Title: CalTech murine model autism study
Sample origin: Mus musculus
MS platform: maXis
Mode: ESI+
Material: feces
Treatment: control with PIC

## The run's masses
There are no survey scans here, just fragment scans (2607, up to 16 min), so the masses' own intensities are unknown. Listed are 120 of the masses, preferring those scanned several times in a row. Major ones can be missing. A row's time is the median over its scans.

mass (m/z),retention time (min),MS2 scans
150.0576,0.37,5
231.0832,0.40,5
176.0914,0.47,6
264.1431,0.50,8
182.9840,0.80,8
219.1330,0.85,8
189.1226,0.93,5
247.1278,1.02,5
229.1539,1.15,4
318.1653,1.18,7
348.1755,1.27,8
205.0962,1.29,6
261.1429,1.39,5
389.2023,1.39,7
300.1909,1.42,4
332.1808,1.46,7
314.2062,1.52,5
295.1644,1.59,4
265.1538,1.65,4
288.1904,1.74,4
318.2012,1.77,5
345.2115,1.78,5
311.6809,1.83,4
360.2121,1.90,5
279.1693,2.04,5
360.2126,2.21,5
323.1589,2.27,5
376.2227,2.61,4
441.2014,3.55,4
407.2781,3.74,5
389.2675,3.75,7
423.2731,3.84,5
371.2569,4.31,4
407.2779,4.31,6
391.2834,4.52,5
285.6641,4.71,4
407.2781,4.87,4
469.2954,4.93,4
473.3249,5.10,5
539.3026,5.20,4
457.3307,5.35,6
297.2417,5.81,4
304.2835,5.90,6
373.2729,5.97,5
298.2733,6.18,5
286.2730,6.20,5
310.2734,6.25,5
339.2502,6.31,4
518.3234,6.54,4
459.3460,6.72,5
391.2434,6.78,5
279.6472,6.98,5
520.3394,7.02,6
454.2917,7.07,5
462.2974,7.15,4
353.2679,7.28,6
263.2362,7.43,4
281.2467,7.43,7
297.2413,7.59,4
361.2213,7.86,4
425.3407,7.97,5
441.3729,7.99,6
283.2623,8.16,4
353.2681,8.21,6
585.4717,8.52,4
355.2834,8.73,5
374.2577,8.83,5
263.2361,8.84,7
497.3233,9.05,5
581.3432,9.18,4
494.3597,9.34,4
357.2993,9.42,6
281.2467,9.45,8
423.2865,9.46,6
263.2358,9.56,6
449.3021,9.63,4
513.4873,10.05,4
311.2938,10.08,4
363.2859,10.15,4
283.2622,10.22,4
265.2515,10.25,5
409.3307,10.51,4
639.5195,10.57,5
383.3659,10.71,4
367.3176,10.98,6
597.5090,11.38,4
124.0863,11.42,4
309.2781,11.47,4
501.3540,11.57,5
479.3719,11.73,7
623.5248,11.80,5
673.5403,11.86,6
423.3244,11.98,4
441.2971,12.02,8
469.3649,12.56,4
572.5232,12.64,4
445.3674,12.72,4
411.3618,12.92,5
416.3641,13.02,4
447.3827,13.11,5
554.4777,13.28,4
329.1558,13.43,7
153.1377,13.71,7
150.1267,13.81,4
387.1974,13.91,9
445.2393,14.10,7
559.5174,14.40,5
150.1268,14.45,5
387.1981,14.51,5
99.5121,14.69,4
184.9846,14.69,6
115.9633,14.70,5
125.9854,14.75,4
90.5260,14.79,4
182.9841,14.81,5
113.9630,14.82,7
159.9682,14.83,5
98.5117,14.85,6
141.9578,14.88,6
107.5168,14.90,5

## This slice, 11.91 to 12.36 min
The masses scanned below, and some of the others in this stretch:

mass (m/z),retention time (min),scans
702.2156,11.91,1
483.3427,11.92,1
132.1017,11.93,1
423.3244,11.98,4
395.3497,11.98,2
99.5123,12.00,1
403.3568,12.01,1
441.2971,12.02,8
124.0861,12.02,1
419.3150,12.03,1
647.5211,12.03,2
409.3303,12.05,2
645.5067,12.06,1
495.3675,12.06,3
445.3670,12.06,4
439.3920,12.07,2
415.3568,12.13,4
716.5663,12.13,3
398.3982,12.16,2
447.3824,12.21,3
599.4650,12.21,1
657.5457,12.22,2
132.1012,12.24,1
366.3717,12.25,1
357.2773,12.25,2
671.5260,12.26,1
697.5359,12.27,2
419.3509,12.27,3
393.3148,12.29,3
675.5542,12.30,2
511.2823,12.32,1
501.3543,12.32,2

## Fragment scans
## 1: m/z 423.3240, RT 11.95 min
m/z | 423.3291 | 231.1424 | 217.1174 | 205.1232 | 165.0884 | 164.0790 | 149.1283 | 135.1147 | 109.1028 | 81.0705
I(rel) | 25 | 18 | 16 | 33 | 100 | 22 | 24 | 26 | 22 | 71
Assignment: Ion formula C29H43O2+; adduct and structure open. Much of the strong signal is not assigned to this ion.

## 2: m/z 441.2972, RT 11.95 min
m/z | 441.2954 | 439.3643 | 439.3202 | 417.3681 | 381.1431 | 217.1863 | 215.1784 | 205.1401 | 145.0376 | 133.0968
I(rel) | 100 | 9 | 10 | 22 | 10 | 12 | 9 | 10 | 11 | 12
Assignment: Tentative composition C26H42NaO4+. This ion alone may not settle the call.

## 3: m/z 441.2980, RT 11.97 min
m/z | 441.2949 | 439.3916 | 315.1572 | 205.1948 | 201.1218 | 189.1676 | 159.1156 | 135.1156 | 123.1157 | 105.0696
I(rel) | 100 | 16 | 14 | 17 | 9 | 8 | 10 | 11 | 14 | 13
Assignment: Low-mass fragments fit 159.1156 C12H15+, 135.1156 C10H15+, 123.1157 C9H15+, 105.0696 C8H9+.

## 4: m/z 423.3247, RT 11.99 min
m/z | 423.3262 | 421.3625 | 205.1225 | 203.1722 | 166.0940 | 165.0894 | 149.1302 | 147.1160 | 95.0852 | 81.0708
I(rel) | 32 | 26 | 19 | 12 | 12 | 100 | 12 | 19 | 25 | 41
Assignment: Ion formula C29H43O2+; adduct and structure open. Class: Prenol lipids.
Peaks:
- 165.0894 C10H13O2+
- 147.1160 C11H15+
- 95.0852 C7H11+

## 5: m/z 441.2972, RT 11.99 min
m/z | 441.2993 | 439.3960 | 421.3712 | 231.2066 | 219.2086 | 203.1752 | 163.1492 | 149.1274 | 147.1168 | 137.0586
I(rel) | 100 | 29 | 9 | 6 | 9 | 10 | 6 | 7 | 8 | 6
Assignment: Low-mass fragments fit 149.1274 C6H17N2O2+, 147.1168 C11H15+.

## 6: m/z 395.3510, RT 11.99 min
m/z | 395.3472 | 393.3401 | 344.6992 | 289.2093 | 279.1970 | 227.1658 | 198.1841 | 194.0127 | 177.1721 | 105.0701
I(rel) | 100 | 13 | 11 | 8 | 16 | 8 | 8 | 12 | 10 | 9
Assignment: Low-mass fragments fit 105.0701 C8H9+.

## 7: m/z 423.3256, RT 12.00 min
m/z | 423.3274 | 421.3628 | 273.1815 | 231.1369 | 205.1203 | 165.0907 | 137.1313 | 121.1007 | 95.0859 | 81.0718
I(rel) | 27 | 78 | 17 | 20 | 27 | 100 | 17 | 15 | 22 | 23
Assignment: Ion formula C29H43O2+; adduct and structure open. A better scan would help confirm this.
Peaks:
- 423.3274 C29H43O2+ (precursor)
- 231.1369 C15H19O2+ (loss of C14H24)
- 205.1203 C13H17O2+
- 165.0907 C10H13O2+
- 137.1313 C10H17+
- 121.1007 C9H13+
- 95.0859 C7H11+

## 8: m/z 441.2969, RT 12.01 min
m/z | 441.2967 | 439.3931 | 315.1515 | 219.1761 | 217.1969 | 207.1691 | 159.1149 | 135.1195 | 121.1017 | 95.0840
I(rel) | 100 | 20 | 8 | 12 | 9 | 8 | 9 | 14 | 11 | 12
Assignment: Tentative composition C26H42NaO4+. This ion alone may not settle the call.

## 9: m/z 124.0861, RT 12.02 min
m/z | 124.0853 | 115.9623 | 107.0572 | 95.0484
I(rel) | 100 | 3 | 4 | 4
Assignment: Tentative composition C6H10N3+.

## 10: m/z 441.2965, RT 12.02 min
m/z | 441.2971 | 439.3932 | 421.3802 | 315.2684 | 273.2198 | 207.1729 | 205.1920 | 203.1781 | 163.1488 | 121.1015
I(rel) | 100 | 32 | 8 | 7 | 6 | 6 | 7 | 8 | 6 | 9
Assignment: Tentative composition C26H42NaO4+. This ion alone may not settle the call.

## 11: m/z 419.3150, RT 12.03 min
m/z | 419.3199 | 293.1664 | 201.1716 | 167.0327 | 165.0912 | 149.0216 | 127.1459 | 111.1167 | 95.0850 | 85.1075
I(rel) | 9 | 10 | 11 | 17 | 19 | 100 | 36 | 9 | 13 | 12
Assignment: Tentative composition C26H43O4+. Class: Benzene and substituted derivatives.
Possible structures for C26H42O4 [M+H]+ (probability):
- 0.07 Diisononyl phthalate, CC(C)CCCCCCOC(=O)c1ccccc1C(=O)OCCCCCCC(C)C
- 0.03 bis(2-ethylheptyl) benzene-1,2-dicarboxylate, CCCCCC(CC)COC(=O)c1ccccc1C(=O)OCC(CC)CCCCC
- 0.90 none of these
Peaks:
- 167.0327 C8H7O4+
- 149.0216 C8H5O3+
- 111.1167 C8H15+
- 95.0850 C7H11+

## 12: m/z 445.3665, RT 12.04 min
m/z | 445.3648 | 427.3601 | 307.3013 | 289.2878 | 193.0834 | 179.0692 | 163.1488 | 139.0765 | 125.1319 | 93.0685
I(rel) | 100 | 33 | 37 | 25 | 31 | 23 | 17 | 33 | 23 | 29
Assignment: Tentative composition C29H49O3+.

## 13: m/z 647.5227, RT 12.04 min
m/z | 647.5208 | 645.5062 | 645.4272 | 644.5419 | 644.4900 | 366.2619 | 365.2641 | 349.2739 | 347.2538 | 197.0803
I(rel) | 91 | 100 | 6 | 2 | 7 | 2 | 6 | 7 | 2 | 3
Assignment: Tentative composition C40H71O6+.

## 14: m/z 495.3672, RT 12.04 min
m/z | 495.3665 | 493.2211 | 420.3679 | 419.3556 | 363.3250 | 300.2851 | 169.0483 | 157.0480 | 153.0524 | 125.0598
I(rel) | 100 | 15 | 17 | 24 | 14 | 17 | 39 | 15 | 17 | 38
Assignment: Tentative composition C29H51O6+.

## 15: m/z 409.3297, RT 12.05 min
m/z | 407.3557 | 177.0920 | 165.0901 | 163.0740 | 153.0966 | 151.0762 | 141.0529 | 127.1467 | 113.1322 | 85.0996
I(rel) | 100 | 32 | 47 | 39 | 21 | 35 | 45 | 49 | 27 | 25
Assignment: Tentative composition C25H45O4+. Much of the strong signal is not assigned to this ion.

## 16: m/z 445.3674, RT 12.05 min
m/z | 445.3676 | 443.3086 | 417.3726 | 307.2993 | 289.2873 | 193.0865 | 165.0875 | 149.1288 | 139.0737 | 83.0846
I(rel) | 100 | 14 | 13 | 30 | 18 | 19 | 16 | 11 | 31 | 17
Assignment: Tentative composition C29H49O3+. A better scan would help confirm this.

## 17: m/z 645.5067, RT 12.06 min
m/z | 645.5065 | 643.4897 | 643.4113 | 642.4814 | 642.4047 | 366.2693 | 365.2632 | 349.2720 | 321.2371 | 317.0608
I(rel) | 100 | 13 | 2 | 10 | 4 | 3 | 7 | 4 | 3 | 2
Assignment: Tentative composition C40H69O6+.

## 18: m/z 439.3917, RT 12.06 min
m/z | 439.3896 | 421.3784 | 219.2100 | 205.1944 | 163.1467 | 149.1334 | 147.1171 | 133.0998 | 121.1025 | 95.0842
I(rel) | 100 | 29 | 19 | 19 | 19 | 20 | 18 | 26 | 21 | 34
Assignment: Ion formula C31H51O+; adduct and structure open.

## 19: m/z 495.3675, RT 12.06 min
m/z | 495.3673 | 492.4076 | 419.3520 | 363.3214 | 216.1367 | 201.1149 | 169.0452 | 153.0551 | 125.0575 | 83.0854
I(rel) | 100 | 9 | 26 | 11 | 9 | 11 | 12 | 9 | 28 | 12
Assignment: Low-mass fragments fit 83.0854 C6H11+.

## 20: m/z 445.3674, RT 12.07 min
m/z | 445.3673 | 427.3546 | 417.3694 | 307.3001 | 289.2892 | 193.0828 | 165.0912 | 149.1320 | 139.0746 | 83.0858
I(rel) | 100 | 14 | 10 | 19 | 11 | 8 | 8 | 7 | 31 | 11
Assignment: Tentative composition C29H49O3+.

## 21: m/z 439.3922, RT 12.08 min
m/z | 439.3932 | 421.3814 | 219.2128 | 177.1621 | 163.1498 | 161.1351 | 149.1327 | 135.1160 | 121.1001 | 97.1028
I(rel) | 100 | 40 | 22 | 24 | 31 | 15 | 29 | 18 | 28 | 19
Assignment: Ion formula C31H51O+; adduct and structure open.

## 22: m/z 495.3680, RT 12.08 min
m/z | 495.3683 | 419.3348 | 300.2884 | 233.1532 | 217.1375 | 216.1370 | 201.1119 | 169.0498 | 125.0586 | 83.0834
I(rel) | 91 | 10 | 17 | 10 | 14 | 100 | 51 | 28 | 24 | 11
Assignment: Tentative composition C29H51O6+. A better scan would help confirm this.

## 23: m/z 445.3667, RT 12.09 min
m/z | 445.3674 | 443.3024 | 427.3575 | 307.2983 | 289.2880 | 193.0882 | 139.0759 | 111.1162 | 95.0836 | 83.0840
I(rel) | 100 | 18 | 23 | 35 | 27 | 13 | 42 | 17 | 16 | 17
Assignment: Tentative composition C29H49O3+.

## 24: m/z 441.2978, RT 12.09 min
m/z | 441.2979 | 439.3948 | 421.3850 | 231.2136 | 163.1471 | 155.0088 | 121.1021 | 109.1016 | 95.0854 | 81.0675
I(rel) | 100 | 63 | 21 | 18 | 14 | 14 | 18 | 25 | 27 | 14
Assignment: Tentative composition C26H42NaO4+. This ion alone may not settle the call.

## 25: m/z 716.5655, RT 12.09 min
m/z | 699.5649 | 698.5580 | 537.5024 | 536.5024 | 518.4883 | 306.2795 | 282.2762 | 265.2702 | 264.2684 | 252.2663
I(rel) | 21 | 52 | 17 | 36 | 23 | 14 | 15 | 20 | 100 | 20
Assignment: C40H78NO9+; most likely C40H77NO9 as [M+H]+. No structure assigned. Class: Sphingolipids. A better scan would help confirm this.
Peaks:
- 537.5024 C38H65O+
- 536.5024 C34H66NO3+ (loss of C6H12O6)
- 518.4883 C34H64NO2+ (loss of C6H14O7)
- 264.2684 C18H34N+
- 252.2663 C17H34N+

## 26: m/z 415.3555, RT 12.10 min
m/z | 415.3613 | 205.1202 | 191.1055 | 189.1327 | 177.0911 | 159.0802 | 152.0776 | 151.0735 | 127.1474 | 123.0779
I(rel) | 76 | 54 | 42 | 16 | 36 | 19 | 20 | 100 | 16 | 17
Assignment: Low-mass fragments fit 127.1474 C9H19+.

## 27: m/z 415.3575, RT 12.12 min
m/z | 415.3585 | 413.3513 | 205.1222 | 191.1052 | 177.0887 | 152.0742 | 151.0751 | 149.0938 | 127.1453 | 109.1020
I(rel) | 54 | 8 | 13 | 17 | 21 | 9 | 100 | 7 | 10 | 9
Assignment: Low-mass fragments fit 151.0751 C9H11O2+. Formula candidates: C28H47O2+ 0.30.

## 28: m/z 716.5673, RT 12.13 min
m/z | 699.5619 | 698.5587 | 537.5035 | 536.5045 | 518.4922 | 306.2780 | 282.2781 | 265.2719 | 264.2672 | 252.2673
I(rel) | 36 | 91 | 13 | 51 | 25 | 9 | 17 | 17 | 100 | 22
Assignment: C40H78NO9+; most likely C40H77NO9 as [M+H]+. No structure assigned. Class: Sphingolipids. A better scan would help confirm this.
Peaks:
- 518.4922 C34H64NO2+ (loss of C6H14O7)
- 306.2780 C20H36NO+
- 282.2781 C18H36NO+
- 264.2672 C18H34N+
- 252.2673 C17H34N+

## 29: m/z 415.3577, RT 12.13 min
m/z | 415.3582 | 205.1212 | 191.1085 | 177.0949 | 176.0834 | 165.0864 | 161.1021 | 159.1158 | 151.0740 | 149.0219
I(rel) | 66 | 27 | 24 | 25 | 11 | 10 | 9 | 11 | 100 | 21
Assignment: Low-mass fragments fit 159.1158 C12H15+. Formula candidates: C28H47O2+ 0.19.

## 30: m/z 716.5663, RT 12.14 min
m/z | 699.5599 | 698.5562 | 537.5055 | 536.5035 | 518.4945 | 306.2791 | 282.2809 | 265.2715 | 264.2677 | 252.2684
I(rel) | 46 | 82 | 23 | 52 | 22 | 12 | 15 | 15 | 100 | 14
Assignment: C40H78NO9+; most likely C40H77NO9 as [M+H]+. No structure assigned. Class: Sphingolipids.
Peaks:
- 698.5562 C40H76NO8+ (loss of H2O)
- 536.5035 C34H66NO3+ (loss of C6H12O6)
- 264.2677 C18H34N+
- 252.2684 C17H34N+

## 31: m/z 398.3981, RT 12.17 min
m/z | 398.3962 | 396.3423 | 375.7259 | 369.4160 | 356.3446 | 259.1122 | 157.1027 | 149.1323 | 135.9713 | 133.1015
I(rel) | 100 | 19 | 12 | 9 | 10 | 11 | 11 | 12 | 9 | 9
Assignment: Tentative composition C25H52NO2+.

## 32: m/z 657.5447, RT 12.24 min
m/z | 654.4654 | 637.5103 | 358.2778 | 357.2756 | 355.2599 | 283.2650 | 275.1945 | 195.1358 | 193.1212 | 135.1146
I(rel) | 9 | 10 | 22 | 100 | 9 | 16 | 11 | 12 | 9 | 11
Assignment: C42H73O5+; most likely C42H72O5 as [M+H]+. No structure assigned. Class: Steroids and steroid derivatives.
Possible structures for C42H72O5 [M+H]+ (probability):
- 0.11 CCCCCCCCC=CCCCCCCCC(=O)OC1CCC2(C)C(C1)CC(O)C1C2CCC2(C)C(C(C)CCC(=O)O)CCC12 (in silico)
- 0.09 CCCCCCCCC=CCCCCCCCC(=O)OC1CCC2(C)C(CCC3C2CC(O)C2(C)C(C(C)CCC(=O)O)CCC32)C1
- 0.05 CCCCCCCCC=CCCCCCCCC(=O)OC1CC2CC(O)CCC2(C)C2CCC3(C)C(C(C)CCC(=O)O)CCC3C12
- 0.75 none of these
Peaks:
- 357.2756 C24H37O2+
- 355.2599 C24H35O2+
- 193.1212 C12H17O2+

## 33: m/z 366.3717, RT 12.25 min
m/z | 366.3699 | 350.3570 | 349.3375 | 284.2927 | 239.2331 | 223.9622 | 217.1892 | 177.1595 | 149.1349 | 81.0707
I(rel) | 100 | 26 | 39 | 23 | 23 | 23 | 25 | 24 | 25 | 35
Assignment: Tentative composition C24H48NO+. A better scan would help confirm this. Much of the strong signal is not assigned to this ion.

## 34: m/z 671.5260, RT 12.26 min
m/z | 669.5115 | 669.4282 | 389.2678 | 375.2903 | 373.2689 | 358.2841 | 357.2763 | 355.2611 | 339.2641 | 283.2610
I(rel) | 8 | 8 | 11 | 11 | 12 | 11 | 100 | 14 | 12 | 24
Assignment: Tentative composition C42H71O6+. A better scan would help confirm this.
Peaks:
- 389.2678 C24H37O4+
- 358.2841 C24H38O2+•
- 357.2763 C24H37O2+
- 355.2611 C24H35O2+
- 283.2610 C18H35O2+

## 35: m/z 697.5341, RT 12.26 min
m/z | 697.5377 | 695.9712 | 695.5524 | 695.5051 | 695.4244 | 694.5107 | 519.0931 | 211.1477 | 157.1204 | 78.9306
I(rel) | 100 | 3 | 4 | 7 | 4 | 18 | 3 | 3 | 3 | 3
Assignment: Tentative composition C42H74NaO6+. This ion alone may not settle the call.

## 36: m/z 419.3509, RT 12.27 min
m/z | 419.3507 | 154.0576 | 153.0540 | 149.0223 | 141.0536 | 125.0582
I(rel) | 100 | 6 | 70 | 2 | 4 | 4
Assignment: C27H47O3+; most likely C27H46O3 as [M+H]+. No structure assigned.
Possible structures for C27H46O3 [M+H]+ (probability):
- 0.08 CCCCCCCCCCCCCCCCCCCCC1=CC(=O)C=C(OC)C1=O (in silico)
- 0.04 COc1c(O)cc(O)cc1CCC(C)CCCC(C)CCCC(C)CCC=C(C)C
- 0.88 none of these
Peaks:
- 419.3507 C27H47O3+ (precursor)
- 153.0540 C8H9O3+
- 141.0536 C7H9O3+
- 125.0582 C7H9O2+

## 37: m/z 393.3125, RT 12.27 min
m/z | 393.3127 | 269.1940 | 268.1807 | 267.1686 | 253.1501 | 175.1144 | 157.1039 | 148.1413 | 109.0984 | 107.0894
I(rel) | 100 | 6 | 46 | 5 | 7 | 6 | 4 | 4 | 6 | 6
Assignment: Not annotated.

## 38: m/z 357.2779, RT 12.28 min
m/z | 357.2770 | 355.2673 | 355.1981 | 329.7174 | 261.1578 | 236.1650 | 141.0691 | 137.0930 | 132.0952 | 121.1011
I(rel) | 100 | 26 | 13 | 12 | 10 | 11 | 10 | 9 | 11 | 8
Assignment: Tentative composition C24H37O2+. May be an in-source fragment.

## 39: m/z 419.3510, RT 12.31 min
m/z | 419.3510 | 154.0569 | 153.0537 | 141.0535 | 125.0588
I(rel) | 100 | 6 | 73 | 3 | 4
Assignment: C27H47O3+; most likely C27H46O3 as [M+H]+. No structure assigned.
Possible structures for C27H46O3 [M+H]+ (probability):
- 0.08 CCCCCCCCCCCCCCCCCCCCC1=CC(=O)C=C(OC)C1=O (in silico)
- 0.04 COc1c(O)cc(O)cc1CCC(C)CCCC(C)CCCC(C)CCC=C(C)C
- 0.88 none of these
Peaks:
- 419.3510 C27H47O3+ (precursor)
- 153.0537 C8H9O3+
- 141.0535 C7H9O3+
- 125.0588 C7H9O2+

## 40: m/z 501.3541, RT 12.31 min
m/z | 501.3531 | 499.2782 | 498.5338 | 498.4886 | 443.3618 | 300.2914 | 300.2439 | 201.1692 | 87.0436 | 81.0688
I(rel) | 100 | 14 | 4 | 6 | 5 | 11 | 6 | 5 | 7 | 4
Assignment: Low-mass fragments fit 87.0436 C4H7O2+, 81.0688 C6H9+.

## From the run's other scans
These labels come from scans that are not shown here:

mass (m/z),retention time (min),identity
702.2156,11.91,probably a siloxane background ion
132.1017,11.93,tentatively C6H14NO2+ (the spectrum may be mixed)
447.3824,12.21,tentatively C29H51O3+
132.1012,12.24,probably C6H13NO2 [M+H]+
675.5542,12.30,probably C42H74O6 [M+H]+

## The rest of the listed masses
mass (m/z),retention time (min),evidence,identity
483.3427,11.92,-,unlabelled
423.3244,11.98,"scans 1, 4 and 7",probably C29H43O2+ (the spectrum may be mixed)
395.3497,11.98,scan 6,unlabelled
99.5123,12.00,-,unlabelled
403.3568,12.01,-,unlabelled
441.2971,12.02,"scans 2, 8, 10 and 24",tentatively C26H42NaO4+
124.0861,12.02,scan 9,tentatively C6H10N3+
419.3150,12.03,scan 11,tentatively C26H43O4+
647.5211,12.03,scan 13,tentatively C40H71O6+
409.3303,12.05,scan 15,tentatively C25H45O4+ (the spectrum may be mixed)
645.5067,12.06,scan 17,tentatively C40H69O6+
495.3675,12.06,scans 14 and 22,tentatively C29H51O6+
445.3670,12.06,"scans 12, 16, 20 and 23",tentatively C29H49O3+
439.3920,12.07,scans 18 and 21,probably C31H51O+
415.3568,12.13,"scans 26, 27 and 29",unlabelled
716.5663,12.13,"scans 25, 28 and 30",probably C40H77NO9 [M+H]+
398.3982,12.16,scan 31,tentatively C25H52NO2+
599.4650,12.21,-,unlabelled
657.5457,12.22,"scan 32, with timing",probably [M+H-H2O]+ of the molecule that gives 675.5542 (C42H74O6)
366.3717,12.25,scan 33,tentatively C24H48NO+ (the spectrum may be mixed)
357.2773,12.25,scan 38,tentatively C24H37O2+
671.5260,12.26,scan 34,tentatively C42H71O6+
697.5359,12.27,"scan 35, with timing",probably [M+Na]+ of the molecule that gives 675.5542 (C42H74O6)
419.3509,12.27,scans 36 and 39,probably C27H46O3 [M+H]+
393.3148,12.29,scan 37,unlabelled
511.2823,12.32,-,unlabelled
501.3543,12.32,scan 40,unlabelled

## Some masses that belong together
- At 12.30 min, 3 masses probably come from one molecule, C42H74O6: 675.5542 [M+H]+, 697.5359 [M+Na]+ and 657.5457 [M+H-H2O]+.